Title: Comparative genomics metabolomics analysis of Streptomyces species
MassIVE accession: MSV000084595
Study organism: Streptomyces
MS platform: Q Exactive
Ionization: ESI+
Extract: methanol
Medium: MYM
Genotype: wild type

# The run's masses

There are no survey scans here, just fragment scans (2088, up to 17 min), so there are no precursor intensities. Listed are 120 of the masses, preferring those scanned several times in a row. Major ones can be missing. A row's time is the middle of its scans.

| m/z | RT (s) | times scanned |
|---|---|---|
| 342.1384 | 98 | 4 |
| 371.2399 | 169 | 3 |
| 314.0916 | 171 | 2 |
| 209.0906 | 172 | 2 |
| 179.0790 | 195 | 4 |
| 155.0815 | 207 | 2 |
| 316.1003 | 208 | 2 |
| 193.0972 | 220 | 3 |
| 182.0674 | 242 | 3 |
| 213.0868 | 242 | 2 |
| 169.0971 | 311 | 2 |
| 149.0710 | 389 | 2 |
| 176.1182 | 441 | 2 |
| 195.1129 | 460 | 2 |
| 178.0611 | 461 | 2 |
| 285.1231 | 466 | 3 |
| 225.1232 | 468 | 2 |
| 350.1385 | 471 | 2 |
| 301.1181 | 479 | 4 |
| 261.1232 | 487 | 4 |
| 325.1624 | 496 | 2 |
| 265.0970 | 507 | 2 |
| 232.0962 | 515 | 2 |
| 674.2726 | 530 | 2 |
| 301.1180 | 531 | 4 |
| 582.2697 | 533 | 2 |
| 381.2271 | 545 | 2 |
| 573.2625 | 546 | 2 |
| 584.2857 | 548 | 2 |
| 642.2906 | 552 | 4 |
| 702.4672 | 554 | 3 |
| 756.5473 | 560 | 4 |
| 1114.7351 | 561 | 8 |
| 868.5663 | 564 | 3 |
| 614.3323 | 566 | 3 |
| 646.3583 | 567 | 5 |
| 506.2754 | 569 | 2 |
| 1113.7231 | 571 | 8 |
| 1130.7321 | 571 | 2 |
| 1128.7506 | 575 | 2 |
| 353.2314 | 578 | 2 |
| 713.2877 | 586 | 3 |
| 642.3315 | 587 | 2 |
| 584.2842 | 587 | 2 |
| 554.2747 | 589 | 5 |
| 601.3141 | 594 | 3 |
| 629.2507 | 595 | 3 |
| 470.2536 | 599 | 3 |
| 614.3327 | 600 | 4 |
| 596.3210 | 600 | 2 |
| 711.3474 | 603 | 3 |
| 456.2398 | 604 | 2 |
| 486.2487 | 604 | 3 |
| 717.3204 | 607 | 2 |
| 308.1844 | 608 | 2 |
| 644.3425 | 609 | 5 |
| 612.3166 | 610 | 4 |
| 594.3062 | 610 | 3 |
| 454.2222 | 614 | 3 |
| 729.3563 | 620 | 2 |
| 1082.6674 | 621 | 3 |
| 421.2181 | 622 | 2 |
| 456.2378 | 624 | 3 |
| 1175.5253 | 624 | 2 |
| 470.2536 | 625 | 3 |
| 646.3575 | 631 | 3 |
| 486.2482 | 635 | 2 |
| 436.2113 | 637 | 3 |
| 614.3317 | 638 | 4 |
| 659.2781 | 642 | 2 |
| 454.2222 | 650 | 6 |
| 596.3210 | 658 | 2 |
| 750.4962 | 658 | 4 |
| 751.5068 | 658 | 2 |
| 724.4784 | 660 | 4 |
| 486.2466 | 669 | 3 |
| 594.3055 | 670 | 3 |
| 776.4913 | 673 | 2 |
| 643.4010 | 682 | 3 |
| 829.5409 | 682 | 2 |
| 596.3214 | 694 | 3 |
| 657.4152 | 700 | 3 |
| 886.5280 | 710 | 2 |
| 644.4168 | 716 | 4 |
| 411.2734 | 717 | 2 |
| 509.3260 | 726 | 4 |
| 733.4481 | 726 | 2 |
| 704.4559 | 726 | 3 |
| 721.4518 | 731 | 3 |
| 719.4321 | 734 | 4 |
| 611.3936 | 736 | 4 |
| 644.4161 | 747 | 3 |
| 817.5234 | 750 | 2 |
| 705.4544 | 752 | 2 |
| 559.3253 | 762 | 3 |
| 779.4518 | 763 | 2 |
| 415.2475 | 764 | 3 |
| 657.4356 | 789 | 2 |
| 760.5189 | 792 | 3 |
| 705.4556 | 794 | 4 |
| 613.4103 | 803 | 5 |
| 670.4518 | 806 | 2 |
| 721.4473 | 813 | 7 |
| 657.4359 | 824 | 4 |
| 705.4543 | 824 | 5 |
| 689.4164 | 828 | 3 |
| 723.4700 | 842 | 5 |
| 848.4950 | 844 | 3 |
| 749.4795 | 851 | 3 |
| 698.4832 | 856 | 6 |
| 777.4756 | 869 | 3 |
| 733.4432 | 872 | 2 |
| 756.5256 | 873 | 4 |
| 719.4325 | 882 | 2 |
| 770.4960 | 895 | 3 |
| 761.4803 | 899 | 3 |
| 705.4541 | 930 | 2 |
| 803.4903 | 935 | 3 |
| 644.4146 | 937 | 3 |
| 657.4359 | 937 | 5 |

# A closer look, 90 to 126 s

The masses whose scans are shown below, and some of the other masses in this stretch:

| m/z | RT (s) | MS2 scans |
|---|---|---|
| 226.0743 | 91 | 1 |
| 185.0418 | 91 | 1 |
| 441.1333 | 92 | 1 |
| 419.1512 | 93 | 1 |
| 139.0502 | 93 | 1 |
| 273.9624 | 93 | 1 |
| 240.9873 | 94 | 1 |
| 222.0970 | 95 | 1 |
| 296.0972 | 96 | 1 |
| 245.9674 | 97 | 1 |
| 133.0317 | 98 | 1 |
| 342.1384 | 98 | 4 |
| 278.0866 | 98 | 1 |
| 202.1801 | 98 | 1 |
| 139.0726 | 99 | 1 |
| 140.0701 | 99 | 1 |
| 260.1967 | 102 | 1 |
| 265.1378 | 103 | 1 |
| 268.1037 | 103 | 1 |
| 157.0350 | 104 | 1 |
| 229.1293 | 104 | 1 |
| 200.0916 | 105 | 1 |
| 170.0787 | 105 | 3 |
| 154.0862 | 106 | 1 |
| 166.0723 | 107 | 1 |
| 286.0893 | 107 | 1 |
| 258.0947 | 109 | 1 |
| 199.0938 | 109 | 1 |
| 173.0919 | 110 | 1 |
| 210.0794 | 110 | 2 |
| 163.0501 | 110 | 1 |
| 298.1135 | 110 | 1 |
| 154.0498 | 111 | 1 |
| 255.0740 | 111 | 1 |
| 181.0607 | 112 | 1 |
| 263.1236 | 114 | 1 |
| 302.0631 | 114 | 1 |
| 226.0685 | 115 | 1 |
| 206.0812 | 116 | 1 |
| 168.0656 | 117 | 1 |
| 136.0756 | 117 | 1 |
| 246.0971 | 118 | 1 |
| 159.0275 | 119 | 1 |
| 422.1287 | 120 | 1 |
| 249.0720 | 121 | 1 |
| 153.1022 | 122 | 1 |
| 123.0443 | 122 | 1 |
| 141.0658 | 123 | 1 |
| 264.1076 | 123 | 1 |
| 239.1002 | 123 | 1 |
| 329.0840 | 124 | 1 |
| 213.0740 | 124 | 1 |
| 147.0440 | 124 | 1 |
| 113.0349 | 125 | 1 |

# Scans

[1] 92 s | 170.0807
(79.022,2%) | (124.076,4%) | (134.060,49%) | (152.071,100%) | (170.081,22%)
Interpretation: [M+H]+ of C8H11NO3: pyridoxine, Cc1ncc(CO)c(CO)c1O. Class: Pyridines and derivatives.
Assigned peaks: 124.076 C7H10NO+ (CH2O2 lost); 134.060 C8H8NO+ (2 H2O lost); 152.071 C8H10NO2+ (H2O lost); 170.081 precursor
Candidates for C8H11NO3 [M+H]+, with the chance of each: 90% pyridoxine, Cc1ncc(CO)c(CO)c1O; 10% not listed

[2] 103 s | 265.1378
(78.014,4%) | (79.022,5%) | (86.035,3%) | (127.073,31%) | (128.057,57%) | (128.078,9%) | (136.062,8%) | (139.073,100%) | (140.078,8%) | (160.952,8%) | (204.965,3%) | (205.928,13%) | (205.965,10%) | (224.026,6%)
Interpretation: Tentatively Nc1nc(N)nc(NCNc2nc(N)nc(N)n2)n1 (C7H12N12, [M+H]+).
Candidates for C7H12N12 [M+H]+, with the chance of each: 60% Nc1nc(N)nc(NCNc2nc(N)nc(N)n2)n1; 40% not listed

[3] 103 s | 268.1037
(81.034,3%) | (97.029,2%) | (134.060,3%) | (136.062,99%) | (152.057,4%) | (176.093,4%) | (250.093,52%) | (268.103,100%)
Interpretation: C10H14N5O4+; most likely C10H13N5O4 as [M+H]+. No structure assigned.
Assigned peaks: 136.062 C5H6N5+; 152.057 C5H6N5O+; 250.093 C10H12N5O3+ (H2O lost); 268.103 precursor
Candidates for C10H13N5O4 [M+H]+, with the chance of each: 20% 5-[(6-aminopurin-9-yl)methyl]oxolane-2,3,4-triol, Nc1ncnc2c1ncn2CC1OC(O)C(O)C1O; 15% Adenosine, Nc1ncnc2c1ncn2C1OC(CO)C(O)C1O; 6% Nc1ncnc2c1ncn2C(CO)OC(C=O)CO; 6% 5-(6-aminopurin-9-yl)-2,3,4-trihydroxypentanal, Nc1ncnc2c1ncn2CC(O)C(O)C(O)C=O; 53% not listed

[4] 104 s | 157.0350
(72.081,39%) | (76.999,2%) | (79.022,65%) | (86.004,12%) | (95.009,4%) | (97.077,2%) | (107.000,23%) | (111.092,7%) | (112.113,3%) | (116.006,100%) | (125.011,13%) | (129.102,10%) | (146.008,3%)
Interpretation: Tentative composition C4H13O2S2+. This spectrum alone may not be enough to confirm it. Much of the strong signal is not assigned to this ion.

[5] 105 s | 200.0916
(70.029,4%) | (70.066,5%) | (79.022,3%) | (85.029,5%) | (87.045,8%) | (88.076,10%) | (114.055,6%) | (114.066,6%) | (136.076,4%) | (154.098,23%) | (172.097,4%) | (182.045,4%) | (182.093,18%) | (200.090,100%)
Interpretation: Precursor loses CO to 172.097, CH2O2 + H2O to 136.076. By mass alone: 172.097 C8H14NO3+, 154.098 C7H12N3O+, 136.076 C8H10NO+, 114.055 C5H8NO2+, 88.076 C4H10NO+, 87.045 C4H7O2+, 85.029 C4H5O2+. Possible markers: 136.076 (tyrosine immonium).

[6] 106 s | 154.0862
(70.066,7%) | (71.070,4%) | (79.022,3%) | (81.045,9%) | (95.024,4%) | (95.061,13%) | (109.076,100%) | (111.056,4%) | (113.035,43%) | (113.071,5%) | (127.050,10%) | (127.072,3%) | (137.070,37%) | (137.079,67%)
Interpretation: Tentative composition C8H12NO2+. Much of the strong signal is not assigned to this ion.

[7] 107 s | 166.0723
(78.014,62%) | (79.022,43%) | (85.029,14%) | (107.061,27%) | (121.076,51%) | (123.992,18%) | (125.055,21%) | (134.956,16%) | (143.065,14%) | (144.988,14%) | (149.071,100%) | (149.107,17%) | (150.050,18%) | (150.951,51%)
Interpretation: Tentative composition C6H8N5O+. A better scan would help confirm this. Much of the strong signal is not assigned to this ion.

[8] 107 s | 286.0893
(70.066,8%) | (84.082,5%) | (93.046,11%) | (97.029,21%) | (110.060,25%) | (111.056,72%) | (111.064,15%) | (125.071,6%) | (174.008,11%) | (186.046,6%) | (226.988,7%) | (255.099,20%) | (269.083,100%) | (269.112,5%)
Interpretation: By mass alone: 110.060 C6H8NO+, 97.029 C5H5O2+.

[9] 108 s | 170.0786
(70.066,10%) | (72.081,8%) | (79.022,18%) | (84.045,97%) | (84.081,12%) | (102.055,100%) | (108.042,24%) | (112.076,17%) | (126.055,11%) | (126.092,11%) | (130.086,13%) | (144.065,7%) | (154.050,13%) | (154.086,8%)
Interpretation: C6H13NNaO3+; most likely C6H13NO3 as [M+Na]+. No structure assigned. Another ion of the same compound would help confirm this.
Assigned peaks: 70.066 C4H8N+; 72.081 C4H10N+ (C2H3NaO3 lost); 84.045 C4H6NO+; 84.081 C5H10N+ (CH3NaO3 lost); 102.055 C4H8NO2+ (C2H5NaO lost); 108.042 C4H7NNaO+ (C2H6O2 lost); 112.076 C6H10NO+; 130.086 C6H12NO2+ (HNaO lost)

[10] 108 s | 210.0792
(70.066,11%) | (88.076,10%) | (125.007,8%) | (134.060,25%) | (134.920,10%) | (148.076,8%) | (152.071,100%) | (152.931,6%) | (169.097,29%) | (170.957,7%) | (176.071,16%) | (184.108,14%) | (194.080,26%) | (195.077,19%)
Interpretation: The ion is C7H16NO4S+. A better scan would help confirm this. Much of the strong signal is not assigned to this ion.

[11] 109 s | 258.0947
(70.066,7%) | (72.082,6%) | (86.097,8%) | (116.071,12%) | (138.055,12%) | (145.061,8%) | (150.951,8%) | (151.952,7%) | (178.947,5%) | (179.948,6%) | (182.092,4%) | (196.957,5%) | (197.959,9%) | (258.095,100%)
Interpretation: Tentative composition C9H17NNaO6+. A better scan would help confirm this.

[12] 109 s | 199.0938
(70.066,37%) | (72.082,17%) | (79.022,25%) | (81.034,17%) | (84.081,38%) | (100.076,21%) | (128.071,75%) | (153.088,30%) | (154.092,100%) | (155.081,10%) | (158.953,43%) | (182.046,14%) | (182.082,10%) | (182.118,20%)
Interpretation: Tentative composition C6H11N6O2+. A better scan would help confirm this.

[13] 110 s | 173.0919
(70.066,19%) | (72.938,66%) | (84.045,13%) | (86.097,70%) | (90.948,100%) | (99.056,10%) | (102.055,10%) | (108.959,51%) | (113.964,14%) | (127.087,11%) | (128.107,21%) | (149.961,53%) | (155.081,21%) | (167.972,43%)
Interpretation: The ion is C7H13N2O3+. A better scan would help confirm this. Much of the strong signal is not assigned to this ion.

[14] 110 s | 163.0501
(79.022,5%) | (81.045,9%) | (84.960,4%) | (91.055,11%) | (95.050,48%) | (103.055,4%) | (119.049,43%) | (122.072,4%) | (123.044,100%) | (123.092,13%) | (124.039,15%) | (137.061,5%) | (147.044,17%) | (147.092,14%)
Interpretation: Tentative composition C8H7N2O2+.
Assigned peaks: 81.045 C4H5N2+ (C4H2O2 lost); 91.055 C7H7+ (CN2O2 lost); 95.050 C6H7O+ (C2N2O lost); 123.044 C7H7O2+ (CN2 lost); 124.039 C6H6NO2+ (C2HN lost)

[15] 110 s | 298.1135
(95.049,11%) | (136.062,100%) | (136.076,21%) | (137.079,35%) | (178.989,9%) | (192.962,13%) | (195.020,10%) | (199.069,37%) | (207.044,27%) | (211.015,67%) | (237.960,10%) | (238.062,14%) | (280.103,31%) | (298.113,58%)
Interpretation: Precursor loses H2O to 280.103, C6H10O5 to 136.062. By mass alone: 136.062 C5H6N5+, 95.049 C6H7O+. Possible markers: 136.062 (protonated adenine).

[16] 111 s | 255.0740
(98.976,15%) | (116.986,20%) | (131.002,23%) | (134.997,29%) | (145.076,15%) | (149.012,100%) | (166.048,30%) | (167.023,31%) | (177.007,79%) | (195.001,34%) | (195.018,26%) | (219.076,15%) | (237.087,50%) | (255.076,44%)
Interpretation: By mass alone: 145.076 C9H9N2+.

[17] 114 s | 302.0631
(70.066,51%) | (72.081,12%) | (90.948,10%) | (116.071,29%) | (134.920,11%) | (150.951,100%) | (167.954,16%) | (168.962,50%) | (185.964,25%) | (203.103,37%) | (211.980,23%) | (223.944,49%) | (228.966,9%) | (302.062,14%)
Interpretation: Likely inorganic or metal-containing ion.

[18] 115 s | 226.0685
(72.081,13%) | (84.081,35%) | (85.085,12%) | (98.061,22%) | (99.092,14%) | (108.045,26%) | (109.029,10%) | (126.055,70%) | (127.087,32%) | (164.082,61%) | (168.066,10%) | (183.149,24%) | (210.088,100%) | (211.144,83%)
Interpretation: The ion is C8H13NNaO5+. Another ion of the same compound would help confirm this.

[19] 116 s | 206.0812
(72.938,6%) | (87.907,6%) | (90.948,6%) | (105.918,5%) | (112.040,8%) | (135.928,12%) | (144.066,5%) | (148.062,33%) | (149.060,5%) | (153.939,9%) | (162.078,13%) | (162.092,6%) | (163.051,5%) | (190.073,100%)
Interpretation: Tentative composition C11H12NO3+. Another ion of the same compound would help confirm this. Much of the strong signal is not assigned to this ion.

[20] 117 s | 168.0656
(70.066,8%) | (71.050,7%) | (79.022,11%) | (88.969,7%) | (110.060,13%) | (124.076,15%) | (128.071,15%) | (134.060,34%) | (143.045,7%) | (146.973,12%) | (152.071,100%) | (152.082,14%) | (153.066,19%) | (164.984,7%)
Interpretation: The ion is C8H10NO3+.

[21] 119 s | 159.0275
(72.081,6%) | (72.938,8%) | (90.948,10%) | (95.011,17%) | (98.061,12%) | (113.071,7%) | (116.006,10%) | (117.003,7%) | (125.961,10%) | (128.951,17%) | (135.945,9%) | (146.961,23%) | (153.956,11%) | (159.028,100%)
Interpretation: Likely inorganic or metal-containing ion. A better scan would help confirm this.

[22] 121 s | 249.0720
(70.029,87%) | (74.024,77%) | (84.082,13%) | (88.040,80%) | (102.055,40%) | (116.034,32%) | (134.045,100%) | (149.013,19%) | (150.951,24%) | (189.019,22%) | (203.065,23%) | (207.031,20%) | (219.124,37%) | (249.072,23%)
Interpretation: Tentatively Aspartyl-Aspartate, NC(CC(=O)O)C(=O)NC(CC(=O)O)C(=O)O or a related isomer (C8H12N2O7, [M+H]+). Class: Carboxylic acids and derivatives.
Assigned peaks: 70.029 C3H4NO+; 74.024 C2H4NO2+; 84.082 C5H10N+; 88.040 C3H6NO2+; 102.055 C4H8NO2+; 116.034 C4H6NO3+; 134.045 C4H8NO4+; 249.072 precursor
Candidates for C8H12N2O7 [M+H]+, with the chance of each: 30% Aspartyl-Aspartate, NC(CC(=O)O)C(=O)NC(CC(=O)O)C(=O)O; 11% 2-((S)-3-Amino-3-carboxypropanamido)succinic acid, NC(CC(=O)NC(CC(=O)O)C(=O)O)C(=O)O; 59% not listed

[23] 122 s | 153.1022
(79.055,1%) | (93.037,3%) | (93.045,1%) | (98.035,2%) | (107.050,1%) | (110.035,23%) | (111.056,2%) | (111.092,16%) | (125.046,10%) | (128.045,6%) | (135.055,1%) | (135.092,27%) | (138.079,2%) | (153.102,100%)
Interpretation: C8H13N2O+; most likely C8H12N2O as [M+H]+. No structure assigned.
Assigned peaks: 79.055 C6H7+ (C2H6N2O lost); 93.045 C5H5N2+ (C3H8O lost); 107.050 C7H7O+ (CH6N2 lost); 111.056 C5H7N2O+ (C3H6 lost); 111.092 C6H11N2+ (C2H2O lost); 135.092 C8H11N2+ (H2O lost); 153.102 precursor

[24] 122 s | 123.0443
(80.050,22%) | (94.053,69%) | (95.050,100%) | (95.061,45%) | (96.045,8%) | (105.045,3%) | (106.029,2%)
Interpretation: C7H7O2+; most likely C7H6O2 as [M+H]+. No structure assigned.

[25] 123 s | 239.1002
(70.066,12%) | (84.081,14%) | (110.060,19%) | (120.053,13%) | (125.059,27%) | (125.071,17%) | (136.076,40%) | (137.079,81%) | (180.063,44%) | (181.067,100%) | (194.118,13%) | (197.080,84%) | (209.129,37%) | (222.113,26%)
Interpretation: C9H16N2NaO4+; most likely C9H16N2O4 as [M+Na]+. No structure assigned. A better scan would help confirm this.
Assigned peaks: 70.066 C4H8N+; 84.081 C5H10N+; 110.060 C6H8NO+; 125.059 C5H10NaO2+; 125.071 C6H9N2O+; 136.076 C8H10NO+; 180.063 C7H11NNaO3+ (C2H5NO lost); 197.080 C8H14NaO4+ (CH2N2 lost)
Candidates for C9H16N2O4 [M+Na]+, with the chance of each: 8% 2,5-Bis(acetylamino)pentanoic acid, CC(=O)NCCCC(NC(C)=O)C(=O)O; 7% CC(CC(N)=O)N1CC(O)CC1C(=O)O; 85% not listed

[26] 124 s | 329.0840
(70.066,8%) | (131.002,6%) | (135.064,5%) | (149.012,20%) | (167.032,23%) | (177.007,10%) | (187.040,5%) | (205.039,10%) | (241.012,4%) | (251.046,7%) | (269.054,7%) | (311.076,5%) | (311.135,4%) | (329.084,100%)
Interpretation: Precursor loses C6H10O5 to 167.032. By mass alone: 70.066 C4H8N+. Possible markers: 70.066 (proline immonium).

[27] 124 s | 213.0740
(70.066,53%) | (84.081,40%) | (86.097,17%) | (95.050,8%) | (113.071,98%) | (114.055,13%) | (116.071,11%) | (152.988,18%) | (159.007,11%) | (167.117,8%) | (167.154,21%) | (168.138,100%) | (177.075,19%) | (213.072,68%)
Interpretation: No confident match or formula.

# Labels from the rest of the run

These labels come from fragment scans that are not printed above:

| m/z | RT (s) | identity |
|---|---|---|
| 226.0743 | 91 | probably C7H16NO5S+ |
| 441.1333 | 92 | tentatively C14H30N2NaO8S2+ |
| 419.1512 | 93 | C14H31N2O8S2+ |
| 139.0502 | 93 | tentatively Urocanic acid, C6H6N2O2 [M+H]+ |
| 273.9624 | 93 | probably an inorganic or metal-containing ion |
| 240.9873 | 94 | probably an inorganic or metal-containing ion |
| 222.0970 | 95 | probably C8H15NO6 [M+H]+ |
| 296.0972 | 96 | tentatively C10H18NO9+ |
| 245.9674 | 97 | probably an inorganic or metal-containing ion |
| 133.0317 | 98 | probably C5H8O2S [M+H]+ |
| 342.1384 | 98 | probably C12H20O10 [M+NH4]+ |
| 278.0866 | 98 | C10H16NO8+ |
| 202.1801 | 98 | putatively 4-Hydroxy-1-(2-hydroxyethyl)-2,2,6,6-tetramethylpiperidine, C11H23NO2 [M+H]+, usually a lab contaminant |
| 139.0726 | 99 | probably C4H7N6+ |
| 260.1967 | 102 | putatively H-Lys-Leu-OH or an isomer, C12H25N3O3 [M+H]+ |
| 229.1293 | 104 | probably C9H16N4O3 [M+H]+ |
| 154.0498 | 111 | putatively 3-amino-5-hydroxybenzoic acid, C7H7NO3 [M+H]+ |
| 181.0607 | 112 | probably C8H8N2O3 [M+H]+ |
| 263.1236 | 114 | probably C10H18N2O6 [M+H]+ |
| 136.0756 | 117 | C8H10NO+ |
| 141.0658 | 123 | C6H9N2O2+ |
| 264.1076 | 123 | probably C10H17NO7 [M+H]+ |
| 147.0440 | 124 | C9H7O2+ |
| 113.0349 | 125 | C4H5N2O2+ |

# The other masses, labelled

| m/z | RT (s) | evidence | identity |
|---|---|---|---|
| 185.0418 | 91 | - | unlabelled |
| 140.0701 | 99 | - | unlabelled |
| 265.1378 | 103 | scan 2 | tentatively Nc1nc(N)nc(NCNc2nc(N)nc(N)n2)n1, C7H12N12 [M+H]+, usually a lab contaminant |
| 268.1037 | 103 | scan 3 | probably C10H13N5O4 [M+H]+ |
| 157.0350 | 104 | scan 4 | tentatively C4H13O2S2+ (the spectrum may be mixed) |
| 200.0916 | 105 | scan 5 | unlabelled |
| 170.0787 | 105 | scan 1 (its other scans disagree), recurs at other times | pyridoxine, C8H11NO3 [M+H]+ (perhaps background, or a peak's tail) |
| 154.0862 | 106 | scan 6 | tentatively C8H12NO2+ (the spectrum may be mixed) |
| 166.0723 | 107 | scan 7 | tentatively C6H8N5O+ (the spectrum may be mixed) |
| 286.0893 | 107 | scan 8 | unlabelled |
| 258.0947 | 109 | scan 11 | tentatively C9H17NNaO6+ |
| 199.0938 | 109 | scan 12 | tentatively C6H11N6O2+ |
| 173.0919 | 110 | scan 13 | probably C7H13N2O3+ (the spectrum may be mixed) |
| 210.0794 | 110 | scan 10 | probably C7H16NO4S+ (the spectrum may be mixed) |
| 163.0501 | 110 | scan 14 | tentatively C8H7N2O2+ |
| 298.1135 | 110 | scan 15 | unlabelled |
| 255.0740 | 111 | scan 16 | unlabelled |
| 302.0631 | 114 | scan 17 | probably an inorganic or metal-containing ion |
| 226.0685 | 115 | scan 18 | probably C8H13NNaO5+ |
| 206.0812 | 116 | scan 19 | tentatively C11H12NO3+ (the spectrum may be mixed) |
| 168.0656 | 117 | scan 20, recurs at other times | probably C8H10NO3+ (perhaps background, or a peak's tail) |
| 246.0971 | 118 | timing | probably [M+H-NH3]+ of the molecule that gives 263.1236 (C10H18N2O6) |
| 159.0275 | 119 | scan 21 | probably an inorganic or metal-containing ion |
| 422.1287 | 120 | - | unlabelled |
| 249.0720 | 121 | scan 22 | tentatively Aspartyl-Aspartate or an isomer, C8H12N2O7 [M+H]+ |
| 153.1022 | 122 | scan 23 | probably C8H12N2O [M+H]+ |
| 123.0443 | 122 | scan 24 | probably C7H6O2 [M+H]+ |
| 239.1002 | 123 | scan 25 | probably C9H16N2O4 [M+Na]+ |
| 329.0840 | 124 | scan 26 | unlabelled |
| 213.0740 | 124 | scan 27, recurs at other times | unlabelled (perhaps background, or a peak's tail) |

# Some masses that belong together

- At 114 s, 2 masses probably come from one molecule, C10H18N2O6: 263.1236 [M+H]+ and 246.0971 [M+H-NH3]+.